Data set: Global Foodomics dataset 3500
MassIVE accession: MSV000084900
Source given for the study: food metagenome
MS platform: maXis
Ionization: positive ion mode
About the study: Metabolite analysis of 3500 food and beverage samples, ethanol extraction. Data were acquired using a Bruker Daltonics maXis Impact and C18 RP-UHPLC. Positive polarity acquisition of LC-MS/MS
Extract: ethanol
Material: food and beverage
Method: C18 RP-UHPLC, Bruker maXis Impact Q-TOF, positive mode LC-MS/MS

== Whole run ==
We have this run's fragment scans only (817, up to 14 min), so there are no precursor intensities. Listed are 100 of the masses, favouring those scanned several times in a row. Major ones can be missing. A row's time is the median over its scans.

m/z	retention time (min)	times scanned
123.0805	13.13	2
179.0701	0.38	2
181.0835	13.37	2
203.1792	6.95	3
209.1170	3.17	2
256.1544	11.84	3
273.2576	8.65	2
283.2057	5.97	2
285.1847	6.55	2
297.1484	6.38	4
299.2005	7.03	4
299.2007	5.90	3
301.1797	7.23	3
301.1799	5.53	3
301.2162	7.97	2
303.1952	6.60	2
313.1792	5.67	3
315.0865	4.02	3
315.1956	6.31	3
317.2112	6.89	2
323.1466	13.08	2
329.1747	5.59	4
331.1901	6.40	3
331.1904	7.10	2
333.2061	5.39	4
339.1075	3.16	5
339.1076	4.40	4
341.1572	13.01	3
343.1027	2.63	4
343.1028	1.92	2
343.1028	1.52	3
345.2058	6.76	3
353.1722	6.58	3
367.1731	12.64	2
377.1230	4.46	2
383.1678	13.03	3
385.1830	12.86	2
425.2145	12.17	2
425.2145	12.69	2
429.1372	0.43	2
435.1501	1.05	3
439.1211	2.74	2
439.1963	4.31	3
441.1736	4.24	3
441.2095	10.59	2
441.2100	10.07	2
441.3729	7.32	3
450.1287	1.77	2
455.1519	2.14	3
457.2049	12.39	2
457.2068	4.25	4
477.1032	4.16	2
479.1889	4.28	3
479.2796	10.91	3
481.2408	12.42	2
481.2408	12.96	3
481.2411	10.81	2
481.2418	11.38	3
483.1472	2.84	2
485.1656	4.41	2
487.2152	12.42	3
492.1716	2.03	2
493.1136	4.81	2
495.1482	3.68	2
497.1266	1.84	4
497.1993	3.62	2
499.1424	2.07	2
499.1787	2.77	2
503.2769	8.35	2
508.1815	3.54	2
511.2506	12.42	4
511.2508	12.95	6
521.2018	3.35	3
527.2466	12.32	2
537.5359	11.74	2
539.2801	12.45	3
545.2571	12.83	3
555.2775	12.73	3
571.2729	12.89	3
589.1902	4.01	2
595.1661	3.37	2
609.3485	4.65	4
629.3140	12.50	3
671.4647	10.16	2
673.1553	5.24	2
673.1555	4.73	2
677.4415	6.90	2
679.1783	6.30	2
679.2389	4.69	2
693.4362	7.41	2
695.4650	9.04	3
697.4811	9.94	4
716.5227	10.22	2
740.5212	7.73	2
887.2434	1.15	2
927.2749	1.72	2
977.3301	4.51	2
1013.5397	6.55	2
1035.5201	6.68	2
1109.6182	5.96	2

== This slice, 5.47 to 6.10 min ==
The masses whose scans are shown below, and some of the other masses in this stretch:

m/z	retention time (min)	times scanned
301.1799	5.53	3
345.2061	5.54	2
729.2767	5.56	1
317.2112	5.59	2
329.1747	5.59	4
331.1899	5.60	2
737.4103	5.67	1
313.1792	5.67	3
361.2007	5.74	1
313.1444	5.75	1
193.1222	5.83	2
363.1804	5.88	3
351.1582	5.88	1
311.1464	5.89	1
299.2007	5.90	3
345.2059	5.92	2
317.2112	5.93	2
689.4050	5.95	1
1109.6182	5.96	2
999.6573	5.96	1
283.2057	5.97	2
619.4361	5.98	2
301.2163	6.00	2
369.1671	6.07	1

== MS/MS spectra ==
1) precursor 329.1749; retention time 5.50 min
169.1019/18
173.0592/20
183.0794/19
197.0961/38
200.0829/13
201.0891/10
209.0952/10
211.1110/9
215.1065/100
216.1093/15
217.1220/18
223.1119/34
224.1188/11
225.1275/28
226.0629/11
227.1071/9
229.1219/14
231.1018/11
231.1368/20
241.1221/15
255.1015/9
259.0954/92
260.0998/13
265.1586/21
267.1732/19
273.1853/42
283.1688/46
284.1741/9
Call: Composition C20H25O4+; not identified further.
Peak formulas, by exact mass:
- m/z 169.1019 C13H13+
- m/z 173.0592 C11H9O2+
- m/z 183.0794 C13H11O+
- m/z 197.0961 C14H13O+
- m/z 200.0829 C13H12O2+•
- m/z 209.0952 C15H13O+
- m/z 211.1110 C15H15O+
- m/z 215.1065 C14H15O2+
- m/z 217.1220 C14H17O2+
- m/z 223.1119 C16H15O+
- m/z 224.1188 C16H16O+•
- m/z 225.1275 C16H17O+
- m/z 226.0629 C14H10O3+•
- m/z 227.1071 C15H15O2+
- m/z 229.1219 C15H17O2+
- m/z 231.1018 C14H15O3+ (C6H10O lost)
- m/z 231.1368 C15H19O2+ (C5H6O2 lost)
- m/z 241.1221 C16H17O2+ (C4H8O2 lost)
- m/z 255.1015 C16H15O3+ (C4H10O lost)
- m/z 259.0954 C15H15O4+ (C5H10 lost)
- m/z 265.1586 C19H21O+ (CH2O2 + H2O lost)
- m/z 267.1732 C19H23O+ (CH2O3 lost)
- m/z 273.1853 C18H25O2+ (C2O2 lost)
- m/z 283.1688 C19H23O2+ (CH2O2 lost)

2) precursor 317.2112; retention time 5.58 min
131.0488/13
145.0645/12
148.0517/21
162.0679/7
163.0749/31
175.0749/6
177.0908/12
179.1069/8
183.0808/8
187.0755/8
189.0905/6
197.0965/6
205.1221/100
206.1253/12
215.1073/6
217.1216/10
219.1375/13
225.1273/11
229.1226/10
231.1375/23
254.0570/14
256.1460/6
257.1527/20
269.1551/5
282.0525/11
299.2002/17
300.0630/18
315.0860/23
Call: Likely formula C20H28O3 ([M+H]+, ion C20H29O3+).
Peak formulas, by exact mass:
- m/z 131.0488 C9H7O+
- m/z 145.0645 C10H9O+
- m/z 148.0517 C9H8O2+•
- m/z 163.0749 C10H11O2+
- m/z 175.0749 C11H11O2+
- m/z 177.0908 C11H13O2+
- m/z 179.1069 C11H15O2+
- m/z 187.0755 C12H11O2+
- m/z 189.0905 C12H13O2+
- m/z 205.1221 C13H17O2+
- m/z 215.1073 C14H15O2+
- m/z 217.1216 C14H17O2+
- m/z 219.1375 C14H19O2+ (C6H10O lost)
- m/z 229.1226 C15H17O2+ (C5H12O lost)
- m/z 231.1375 C15H19O2+ (C5H10O lost)
- m/z 257.1527 C17H21O2+ (C3H8O lost)
- m/z 299.2002 C20H27O2+ (H2O lost)

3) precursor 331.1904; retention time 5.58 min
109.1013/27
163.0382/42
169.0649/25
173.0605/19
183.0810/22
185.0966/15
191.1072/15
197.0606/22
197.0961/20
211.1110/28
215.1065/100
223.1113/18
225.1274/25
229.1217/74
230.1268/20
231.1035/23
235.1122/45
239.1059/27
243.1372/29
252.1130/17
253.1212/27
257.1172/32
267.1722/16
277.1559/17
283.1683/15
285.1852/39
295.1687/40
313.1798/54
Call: Composition C20H27O4+; not identified further.
Peak formulas, by exact mass:
- m/z 109.1013 C8H13+
- m/z 163.0382 C9H7O3+
- m/z 169.0649 C12H9O+
- m/z 173.0605 C11H9O2+
- m/z 183.0810 C13H11O+
- m/z 185.0966 C13H13O+
- m/z 191.1072 C12H15O2+
- m/z 197.0961 C14H13O+
- m/z 211.1110 C15H15O+
- m/z 215.1065 C14H15O2+
- m/z 225.1274 C16H17O+
- m/z 229.1217 C15H17O2+
- m/z 235.1122 C17H15O+
- m/z 243.1372 C16H19O2+ (C4H8O2 lost)
- m/z 253.1212 C17H17O2+
- m/z 257.1172 C16H17O3+ (C4H10O lost)
- m/z 283.1683 C19H23O2+ (CH4O2 lost)
- m/z 285.1852 C19H25O2+ (CH2O2 lost)
- m/z 295.1687 C20H23O2+ (2 H2O lost)
- m/z 313.1798 C20H25O3+ (H2O lost)

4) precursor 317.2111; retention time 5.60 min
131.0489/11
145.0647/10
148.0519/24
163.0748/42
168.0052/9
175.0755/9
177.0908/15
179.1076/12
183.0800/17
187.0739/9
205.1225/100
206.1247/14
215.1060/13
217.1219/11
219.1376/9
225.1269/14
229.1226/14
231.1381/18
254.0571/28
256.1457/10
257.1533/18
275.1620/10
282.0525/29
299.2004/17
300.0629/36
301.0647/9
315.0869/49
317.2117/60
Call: Likely formula C20H28O3 ([M+H]+, ion C20H29O3+).
Peak formulas, by exact mass:
- m/z 131.0489 C9H7O+
- m/z 145.0647 C10H9O+
- m/z 148.0519 C9H8O2+•
- m/z 163.0748 C10H11O2+
- m/z 175.0755 C11H11O2+
- m/z 177.0908 C11H13O2+
- m/z 205.1225 C13H17O2+
- m/z 215.1060 C14H15O2+
- m/z 217.1219 C14H17O2+
- m/z 219.1376 C14H19O2+ (C6H10O lost)
- m/z 229.1226 C15H17O2+ (C5H12O lost)
- m/z 231.1381 C15H19O2+ (C5H10O lost)
- m/z 256.1457 C17H20O2+•
- m/z 257.1533 C17H21O2+ (C3H8O lost)
- m/z 299.2004 C20H27O2+ (H2O lost)
- m/z 317.2117 C20H29O3+ precursor

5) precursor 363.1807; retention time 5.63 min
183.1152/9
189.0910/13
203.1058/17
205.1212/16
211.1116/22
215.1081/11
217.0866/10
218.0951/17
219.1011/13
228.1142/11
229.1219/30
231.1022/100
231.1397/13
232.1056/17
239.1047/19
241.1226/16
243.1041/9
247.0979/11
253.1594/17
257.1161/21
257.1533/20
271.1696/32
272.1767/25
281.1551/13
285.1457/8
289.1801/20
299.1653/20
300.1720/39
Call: Likely formula C20H26O6 ([M+H]+, ion C20H27O6+).
Peak formulas, by exact mass:
- m/z 189.0910 C12H13O2+
- m/z 203.1058 C13H15O2+
- m/z 205.1212 C13H17O2+
- m/z 211.1116 C15H15O+
- m/z 217.0866 C13H13O3+
- m/z 219.1011 C13H15O3+
- m/z 228.1142 C15H16O2+•
- m/z 229.1219 C15H17O2+
- m/z 231.1022 C14H15O3+
- m/z 241.1226 C16H17O2+
- m/z 253.1594 C18H21O+
- m/z 257.1161 C16H17O3+
- m/z 257.1533 C17H21O2+
- m/z 271.1696 C18H23O2+ (C2H4O4 lost)
- m/z 272.1767 C18H24O2+•
- m/z 289.1801 C18H25O3+ (C2H2O3 lost)
- m/z 300.1720 C19H24O3+•
Possible structures for C20H26O6 [M+H]+ (probability):
- CC(C)c1cc2c(c(O)c1O)C1(C(=O)O)CCCC(C)(C)C1C(=O)C2O, p=0.13
- CC(C)c1cc(O)c2c(c1O)C(O)C(=O)C1C(C)(C)CCCC21C(=O)O, p=0.07
- CC(C)c1cc2c(c(O)c1O)C1(C(=O)O)CCCC(C)(C)C1C1OOC21, p=0.03
- something else, p=0.77

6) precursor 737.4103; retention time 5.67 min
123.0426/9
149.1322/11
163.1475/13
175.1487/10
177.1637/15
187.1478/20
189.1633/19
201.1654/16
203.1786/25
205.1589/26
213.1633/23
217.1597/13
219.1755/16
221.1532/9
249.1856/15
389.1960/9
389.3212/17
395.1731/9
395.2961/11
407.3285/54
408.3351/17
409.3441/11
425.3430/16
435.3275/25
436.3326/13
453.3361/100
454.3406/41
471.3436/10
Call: Likely formula C39H60O13 ([M+H]+, ion C39H61O13+).
Peak formulas, by exact mass:
- m/z 149.1322 C11H17+
- m/z 163.1475 C12H19+
- m/z 175.1487 C13H19+
- m/z 177.1637 C13H21+
- m/z 187.1478 C14H19+
- m/z 189.1633 C14H21+
- m/z 203.1786 C15H23+
- m/z 205.1589 C14H21O+
- m/z 213.1633 C16H21+
- m/z 221.1532 C14H21O2+
- m/z 249.1856 C16H25O2+
- m/z 389.1960 C22H29O6+
- m/z 389.3212 C29H41+
- m/z 436.3326 C30H44O2+•
- m/z 453.3361 C30H45O3+

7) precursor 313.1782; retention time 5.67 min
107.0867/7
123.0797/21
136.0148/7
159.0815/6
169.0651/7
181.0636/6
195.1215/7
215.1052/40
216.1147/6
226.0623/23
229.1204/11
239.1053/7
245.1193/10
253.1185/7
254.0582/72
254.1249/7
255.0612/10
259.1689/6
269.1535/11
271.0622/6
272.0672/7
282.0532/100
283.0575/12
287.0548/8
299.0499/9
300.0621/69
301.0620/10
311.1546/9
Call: Tentative composition C20H25O3+. This ion alone may not settle the call. Some main peaks are unassigned, so the spectrum may be mixed.

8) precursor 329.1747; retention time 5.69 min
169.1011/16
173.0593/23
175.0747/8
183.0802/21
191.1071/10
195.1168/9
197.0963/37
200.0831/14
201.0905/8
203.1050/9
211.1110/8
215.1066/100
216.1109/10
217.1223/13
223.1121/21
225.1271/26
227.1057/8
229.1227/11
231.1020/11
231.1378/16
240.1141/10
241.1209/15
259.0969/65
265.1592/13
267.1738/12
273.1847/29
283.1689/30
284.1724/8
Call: Composition C20H25O4+; not identified further.
Peak formulas, by exact mass:
- m/z 169.1011 C13H13+
- m/z 173.0593 C11H9O2+
- m/z 175.0747 C11H11O2+
- m/z 183.0802 C13H11O+
- m/z 191.1071 C12H15O2+
- m/z 195.1168 C15H15+
- m/z 197.0963 C14H13O+
- m/z 200.0831 C13H12O2+•
- m/z 201.0905 C13H13O2+
- m/z 211.1110 C15H15O+
- m/z 215.1066 C14H15O2+
- m/z 217.1223 C14H17O2+
- m/z 223.1121 C16H15O+
- m/z 225.1271 C16H17O+
- m/z 227.1057 C15H15O2+
- m/z 229.1227 C15H17O2+
- m/z 231.1020 C14H15O3+ (C6H10O lost)
- m/z 231.1378 C15H19O2+ (C5H6O2 lost)
- m/z 240.1141 C16H16O2+•
- m/z 259.0969 C15H15O4+ (C5H10 lost)
- m/z 265.1592 C19H21O+ (CH2O2 + H2O lost)
- m/z 267.1738 C19H23O+ (CH2O3 lost)
- m/z 273.1847 C18H25O2+ (C2O2 lost)
- m/z 283.1689 C19H23O2+ (CH2O2 lost)

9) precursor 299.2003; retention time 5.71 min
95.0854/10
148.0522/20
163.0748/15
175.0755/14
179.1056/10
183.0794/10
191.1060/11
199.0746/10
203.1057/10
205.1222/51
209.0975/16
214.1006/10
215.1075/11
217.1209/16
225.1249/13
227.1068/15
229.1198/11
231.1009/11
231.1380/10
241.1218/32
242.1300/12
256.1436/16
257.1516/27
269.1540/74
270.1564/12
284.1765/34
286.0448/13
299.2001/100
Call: Likely formula C20H26O2 ([M+H]+, ion C20H27O2+).
Peak formulas, by exact mass:
- m/z 95.0854 C7H11+
- m/z 148.0522 C9H8O2+•
- m/z 163.0748 C10H11O2+
- m/z 175.0755 C11H11O2+
- m/z 179.1056 C11H15O2+
- m/z 183.0794 C13H11O+
- m/z 191.1060 C12H15O2+
- m/z 199.0746 C13H11O2+
- m/z 203.1057 C13H15O2+ (C7H12 lost)
- m/z 205.1222 C13H17O2+ (C7H10 lost)
- m/z 227.1068 C15H15O2+ (C5H12 lost)
- m/z 231.1380 C15H19O2+ (C5H8 lost)
- m/z 241.1218 C16H17O2+ (C4H10 lost)
- m/z 242.1300 C16H18O2+•
- m/z 269.1540 C18H21O2+ (C2H6 lost)
- m/z 284.1765 C19H24O2+•
- m/z 299.2001 C20H27O2+ precursor
Possible structures for C20H26O2 [M+H]+ (probability):
- COc1c(C(C)C)cc2c(c1O)C1=C(CC2)C(C)(C)CC=C1 (in silico), p=0.09
- CC(C)c1c(O)ccc2c1C(=O)C=C1C(C)(C)CCCC12C, p=0.03
- something else, p=0.88

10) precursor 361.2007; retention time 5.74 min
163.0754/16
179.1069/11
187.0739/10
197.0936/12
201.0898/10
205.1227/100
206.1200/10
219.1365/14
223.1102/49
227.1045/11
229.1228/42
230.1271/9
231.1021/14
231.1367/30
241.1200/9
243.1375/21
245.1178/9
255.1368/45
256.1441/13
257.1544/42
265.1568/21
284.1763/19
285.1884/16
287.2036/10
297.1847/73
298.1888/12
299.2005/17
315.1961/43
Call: Likely formula C21H28O5 ([M+H]+, ion C21H29O5+).
Peak formulas, by exact mass:
- m/z 163.0754 C10H11O2+
- m/z 179.1069 C11H15O2+
- m/z 205.1227 C13H17O2+
- m/z 229.1228 C15H17O2+
- m/z 231.1021 C14H15O3+
- m/z 243.1375 C16H19O2+
- m/z 245.1178 C15H17O3+
- m/z 255.1368 C17H19O2+
- m/z 257.1544 C17H21O2+
- m/z 284.1763 C19H24O2+•
- m/z 297.1847 C20H25O2+ (CH2O2 + H2O lost)
- m/z 299.2005 C20H27O2+ (CH2O3 lost)
- m/z 315.1961 C20H27O3+ (CH2O2 lost)

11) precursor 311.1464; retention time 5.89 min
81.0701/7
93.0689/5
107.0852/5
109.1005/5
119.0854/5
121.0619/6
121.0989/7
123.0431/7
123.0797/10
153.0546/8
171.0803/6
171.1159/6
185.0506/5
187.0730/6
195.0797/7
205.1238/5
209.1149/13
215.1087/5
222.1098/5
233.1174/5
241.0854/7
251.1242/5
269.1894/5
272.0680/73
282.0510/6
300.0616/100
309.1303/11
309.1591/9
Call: Tentative composition C14H24NaO6+. The call may need more than this one scan. Some main peaks are unassigned, so the spectrum may be mixed.

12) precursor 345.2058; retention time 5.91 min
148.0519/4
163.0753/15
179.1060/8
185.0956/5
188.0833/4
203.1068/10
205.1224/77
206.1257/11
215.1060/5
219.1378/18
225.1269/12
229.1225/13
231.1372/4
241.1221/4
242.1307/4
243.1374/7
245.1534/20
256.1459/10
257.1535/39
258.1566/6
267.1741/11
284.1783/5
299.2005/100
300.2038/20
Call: Composition C21H29O4+; not identified further. Likely class: Prenol lipids.
Peak formulas, by exact mass:
- m/z 163.0753 C10H11O2+
- m/z 179.1060 C11H15O2+
- m/z 185.0956 C13H13O+
- m/z 203.1068 C13H15O2+
- m/z 205.1224 C13H17O2+
- m/z 215.1060 C14H15O2+
- m/z 219.1378 C14H19O2+
- m/z 225.1269 C16H17O+
- m/z 229.1225 C15H17O2+
- m/z 231.1372 C15H19O2+
- m/z 241.1221 C16H17O2+
- m/z 243.1374 C16H19O2+
- m/z 245.1534 C16H21O2+
- m/z 256.1459 C17H20O2+•
- m/z 257.1535 C17H21O2+ (C4H8O2 lost)
- m/z 267.1741 C19H23O+ (C2H6O3 lost)
- m/z 299.2005 C20H27O2+ (CH2O2 lost)

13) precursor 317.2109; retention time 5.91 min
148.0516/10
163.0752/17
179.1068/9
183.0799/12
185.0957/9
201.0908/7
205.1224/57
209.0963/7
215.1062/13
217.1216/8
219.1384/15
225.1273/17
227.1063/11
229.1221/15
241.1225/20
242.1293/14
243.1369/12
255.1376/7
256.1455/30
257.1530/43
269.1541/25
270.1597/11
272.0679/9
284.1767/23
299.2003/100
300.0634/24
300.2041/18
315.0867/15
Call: Composition C20H29O3+; not identified further.
Peak formulas, by exact mass:
- m/z 163.0752 C10H11O2+
- m/z 179.1068 C11H15O2+
- m/z 185.0957 C13H13O+
- m/z 201.0908 C13H13O2+
- m/z 205.1224 C13H17O2+
- m/z 215.1062 C14H15O2+
- m/z 217.1216 C14H17O2+
- m/z 219.1384 C14H19O2+ (C6H10O lost)
- m/z 229.1221 C15H17O2+ (C5H12O lost)
- m/z 242.1293 C16H18O2+•
- m/z 243.1369 C16H19O2+ (C4H10O lost)
- m/z 255.1376 C17H19O2+
- m/z 256.1455 C17H20O2+•
- m/z 257.1530 C17H21O2+ (C3H8O lost)
- m/z 269.1541 C18H21O2+
- m/z 284.1767 C19H24O2+•
- m/z 299.2003 C20H27O2+ (H2O lost)

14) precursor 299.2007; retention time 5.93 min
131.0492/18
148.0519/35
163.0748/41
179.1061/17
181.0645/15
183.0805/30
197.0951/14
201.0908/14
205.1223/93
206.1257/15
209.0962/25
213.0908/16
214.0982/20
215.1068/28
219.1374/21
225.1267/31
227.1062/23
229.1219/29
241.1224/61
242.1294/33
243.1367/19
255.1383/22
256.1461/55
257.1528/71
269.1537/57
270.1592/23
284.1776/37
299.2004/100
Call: Composition C20H27O2+; not identified further.
Peak formulas, by exact mass:
- m/z 131.0492 C9H7O+
- m/z 148.0519 C9H8O2+•
- m/z 163.0748 C10H11O2+
- m/z 179.1061 C11H15O2+
- m/z 183.0805 C13H11O+
- m/z 197.0951 C14H13O+
- m/z 201.0908 C13H13O2+ (C7H14 lost)
- m/z 205.1223 C13H17O2+ (C7H10 lost)
- m/z 213.0908 C14H13O2+ (C6H14 lost)
- m/z 214.0982 C14H14O2+•
- m/z 215.1068 C14H15O2+ (C6H12 lost)
- m/z 219.1374 C14H19O2+ (C6H8 lost)
- m/z 225.1267 C16H17O+ (C4H10O lost)
- m/z 227.1062 C15H15O2+ (C5H12 lost)
- m/z 229.1219 C15H17O2+ (C5H10 lost)
- m/z 241.1224 C16H17O2+ (C4H10 lost)
- m/z 242.1294 C16H18O2+•
- m/z 243.1367 C16H19O2+ (C4H8 lost)
- m/z 255.1383 C17H19O2+ (C3H8 lost)
- m/z 256.1461 C17H20O2+•
- m/z 257.1528 C17H21O2+ (C3H6 lost)
- m/z 269.1537 C18H21O2+ (C2H6 lost)
- m/z 284.1776 C19H24O2+•
- m/z 299.2004 C20H27O2+ precursor

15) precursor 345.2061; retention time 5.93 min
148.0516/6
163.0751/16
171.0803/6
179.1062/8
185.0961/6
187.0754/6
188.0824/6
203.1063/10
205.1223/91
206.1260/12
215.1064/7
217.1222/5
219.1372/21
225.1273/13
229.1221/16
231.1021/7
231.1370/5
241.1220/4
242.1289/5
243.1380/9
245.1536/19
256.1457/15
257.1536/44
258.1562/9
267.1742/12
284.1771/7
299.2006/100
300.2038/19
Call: Composition C21H29O4+; not identified further. Likely class: Prenol lipids.
Peak formulas, by exact mass:
- m/z 163.0751 C10H11O2+
- m/z 171.0803 C12H11O+
- m/z 179.1062 C11H15O2+
- m/z 185.0961 C13H13O+
- m/z 187.0754 C12H11O2+
- m/z 203.1063 C13H15O2+
- m/z 205.1223 C13H17O2+
- m/z 215.1064 C14H15O2+
- m/z 217.1222 C14H17O2+
- m/z 219.1372 C14H19O2+
- m/z 225.1273 C16H17O+
- m/z 229.1221 C15H17O2+
- m/z 231.1021 C14H15O3+
- m/z 231.1370 C15H19O2+
- m/z 241.1220 C16H17O2+
- m/z 243.1380 C16H19O2+
- m/z 245.1536 C16H21O2+
- m/z 256.1457 C17H20O2+•
- m/z 257.1536 C17H21O2+ (C4H8O2 lost)
- m/z 267.1742 C19H23O+ (C2H6O3 lost)
- m/z 299.2006 C20H27O2+ (CH2O2 lost)

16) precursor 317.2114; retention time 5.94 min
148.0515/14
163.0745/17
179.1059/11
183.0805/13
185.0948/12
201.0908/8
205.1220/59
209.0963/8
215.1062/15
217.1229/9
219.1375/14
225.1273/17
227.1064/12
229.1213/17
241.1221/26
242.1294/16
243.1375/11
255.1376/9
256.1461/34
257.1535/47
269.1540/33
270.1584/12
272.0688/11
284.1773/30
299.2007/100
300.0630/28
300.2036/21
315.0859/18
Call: Composition C20H29O3+; not identified further.
Peak formulas, by exact mass:
- m/z 148.0515 C9H8O2+•
- m/z 163.0745 C10H11O2+
- m/z 179.1059 C11H15O2+
- m/z 201.0908 C13H13O2+
- m/z 205.1220 C13H17O2+
- m/z 215.1062 C14H15O2+
- m/z 217.1229 C14H17O2+
- m/z 219.1375 C14H19O2+ (C6H10O lost)
- m/z 229.1213 C15H17O2+ (C5H12O lost)
- m/z 242.1294 C16H18O2+•
- m/z 243.1375 C16H19O2+ (C4H10O lost)
- m/z 255.1376 C17H19O2+
- m/z 256.1461 C17H20O2+•
- m/z 257.1535 C17H21O2+ (C3H8O lost)
- m/z 269.1540 C18H21O2+
- m/z 284.1773 C19H24O2+•
- m/z 299.2007 C20H27O2+ (H2O lost)

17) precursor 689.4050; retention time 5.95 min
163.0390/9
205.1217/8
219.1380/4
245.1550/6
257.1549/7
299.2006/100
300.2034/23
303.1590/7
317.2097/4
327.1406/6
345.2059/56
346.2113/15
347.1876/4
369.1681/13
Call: Composition C42H57O8+; not identified further.
Peak formulas, by exact mass:
- m/z 163.0390 C9H7O3+
- m/z 205.1217 C13H17O2+
- m/z 219.1380 C14H19O2+
- m/z 299.2006 C20H27O2+
- m/z 303.1590 C18H23O4+
- m/z 317.2097 C20H29O3+
- m/z 345.2059 C21H29O4+
- m/z 369.1681 C22H25O5+

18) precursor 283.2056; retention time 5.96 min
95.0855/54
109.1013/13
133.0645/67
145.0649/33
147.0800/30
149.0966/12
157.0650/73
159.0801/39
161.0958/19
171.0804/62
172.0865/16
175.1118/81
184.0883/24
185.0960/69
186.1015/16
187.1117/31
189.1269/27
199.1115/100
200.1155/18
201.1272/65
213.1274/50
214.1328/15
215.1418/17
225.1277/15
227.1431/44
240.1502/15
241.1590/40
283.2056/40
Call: Composition C20H27O+; not identified further.
Peak formulas, by exact mass:
- m/z 95.0855 C7H11+
- m/z 109.1013 C8H13+
- m/z 133.0645 C9H9O+
- m/z 145.0649 C10H9O+
- m/z 147.0800 C10H11O+
- m/z 149.0966 C10H13O+
- m/z 157.0650 C11H9O+
- m/z 159.0801 C11H11O+
- m/z 161.0958 C11H13O+
- m/z 171.0804 C12H11O+
- m/z 175.1118 C12H15O+
- m/z 184.0883 C13H12O+•
- m/z 185.0960 C13H13O+ (C7H14 lost)
- m/z 187.1117 C13H15O+ (C7H12 lost)
- m/z 189.1269 C13H17O+ (C7H10 lost)
- m/z 199.1115 C14H15O+ (C6H12 lost)
- m/z 201.1272 C14H17O+ (C6H10 lost)
- m/z 213.1274 C15H17O+ (C5H10 lost)
- m/z 225.1277 C16H17O+ (C4H10 lost)
- m/z 227.1431 C16H19O+ (C4H8 lost)
- m/z 240.1502 C17H20O+•
- m/z 241.1590 C17H21O+ (C3H6 lost)
- m/z 283.2056 C20H27O+ precursor

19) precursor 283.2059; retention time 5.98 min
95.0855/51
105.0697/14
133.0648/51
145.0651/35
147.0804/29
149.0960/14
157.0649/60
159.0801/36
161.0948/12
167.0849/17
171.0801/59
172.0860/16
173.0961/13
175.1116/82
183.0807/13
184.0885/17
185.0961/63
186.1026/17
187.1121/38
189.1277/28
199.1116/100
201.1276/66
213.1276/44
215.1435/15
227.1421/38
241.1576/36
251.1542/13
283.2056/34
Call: Composition C20H27O+; not identified further. Likely class: Prenol lipids.
Peak formulas, by exact mass:
- m/z 95.0855 C7H11+
- m/z 105.0697 C8H9+
- m/z 133.0648 C9H9O+
- m/z 145.0651 C10H9O+
- m/z 147.0804 C10H11O+
- m/z 149.0960 C10H13O+
- m/z 157.0649 C11H9O+
- m/z 159.0801 C11H11O+
- m/z 167.0849 C13H11+
- m/z 171.0801 C12H11O+
- m/z 173.0961 C12H13O+
- m/z 175.1116 C12H15O+
- m/z 183.0807 C13H11O+
- m/z 184.0885 C13H12O+•
- m/z 185.0961 C13H13O+ (C7H14 lost)
- m/z 187.1121 C13H15O+ (C7H12 lost)
- m/z 189.1277 C13H17O+ (C7H10 lost)
- m/z 199.1116 C14H15O+ (C6H12 lost)
- m/z 201.1276 C14H17O+ (C6H10 lost)
- m/z 213.1276 C15H17O+ (C5H10 lost)
- m/z 215.1435 C15H19O+ (C5H8 lost)
- m/z 227.1421 C16H19O+ (C4H8 lost)
- m/z 241.1576 C17H21O+ (C3H6 lost)
- m/z 283.2056 C20H27O+ precursor

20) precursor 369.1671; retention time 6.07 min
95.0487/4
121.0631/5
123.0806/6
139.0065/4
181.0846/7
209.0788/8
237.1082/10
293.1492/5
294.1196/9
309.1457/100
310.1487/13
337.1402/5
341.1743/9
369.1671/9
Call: Composition C20H26NaO5+; not identified further.
Peak formulas, by exact mass:
- m/z 95.0487 C6H7O+
- m/z 121.0631 C6H10NaO+
- m/z 123.0806 C8H11O+
- m/z 209.0788 C9H14NaO4+
- m/z 309.1457 C18H22NaO3+ (C2H4O2 lost)
- m/z 337.1402 C19H22NaO4+ (CH4O lost)
- m/z 369.1671 C20H26NaO5+ precursor

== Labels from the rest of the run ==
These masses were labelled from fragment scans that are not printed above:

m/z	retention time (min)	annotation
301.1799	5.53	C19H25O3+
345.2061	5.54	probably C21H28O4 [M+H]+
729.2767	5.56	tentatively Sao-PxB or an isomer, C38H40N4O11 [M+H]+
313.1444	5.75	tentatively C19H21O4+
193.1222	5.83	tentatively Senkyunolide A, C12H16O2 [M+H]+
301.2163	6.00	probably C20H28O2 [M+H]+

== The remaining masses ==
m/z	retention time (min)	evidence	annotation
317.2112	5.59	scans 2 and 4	probably C20H28O3 [M+H]+
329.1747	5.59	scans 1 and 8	C20H25O4+
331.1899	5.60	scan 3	C20H27O4+
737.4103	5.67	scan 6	probably C39H60O13 [M+H]+
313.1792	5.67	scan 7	tentatively C20H25O3+ (the spectrum may be mixed)
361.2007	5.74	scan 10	probably C21H28O5 [M+H]+
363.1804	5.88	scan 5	probably C20H26O6 [M+H]+
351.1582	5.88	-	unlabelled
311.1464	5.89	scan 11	tentatively C14H24NaO6+ (the spectrum may be mixed)
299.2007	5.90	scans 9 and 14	probably C20H26O2 [M+H]+
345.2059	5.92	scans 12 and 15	C21H29O4+
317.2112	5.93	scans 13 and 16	C20H29O3+
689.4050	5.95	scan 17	C42H57O8+
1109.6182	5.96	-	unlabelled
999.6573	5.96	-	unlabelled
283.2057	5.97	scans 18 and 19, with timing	probably [M+H-H2O]+ of the molecule that gives 301.2163 (C20H28O2)
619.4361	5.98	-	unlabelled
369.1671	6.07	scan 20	C20H26NaO5+

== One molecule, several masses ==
- At 6.00 min, 2 masses probably come from one molecule, C20H28O2: 301.2163 [M+H]+ and 283.2057 [M+H-H2O]+.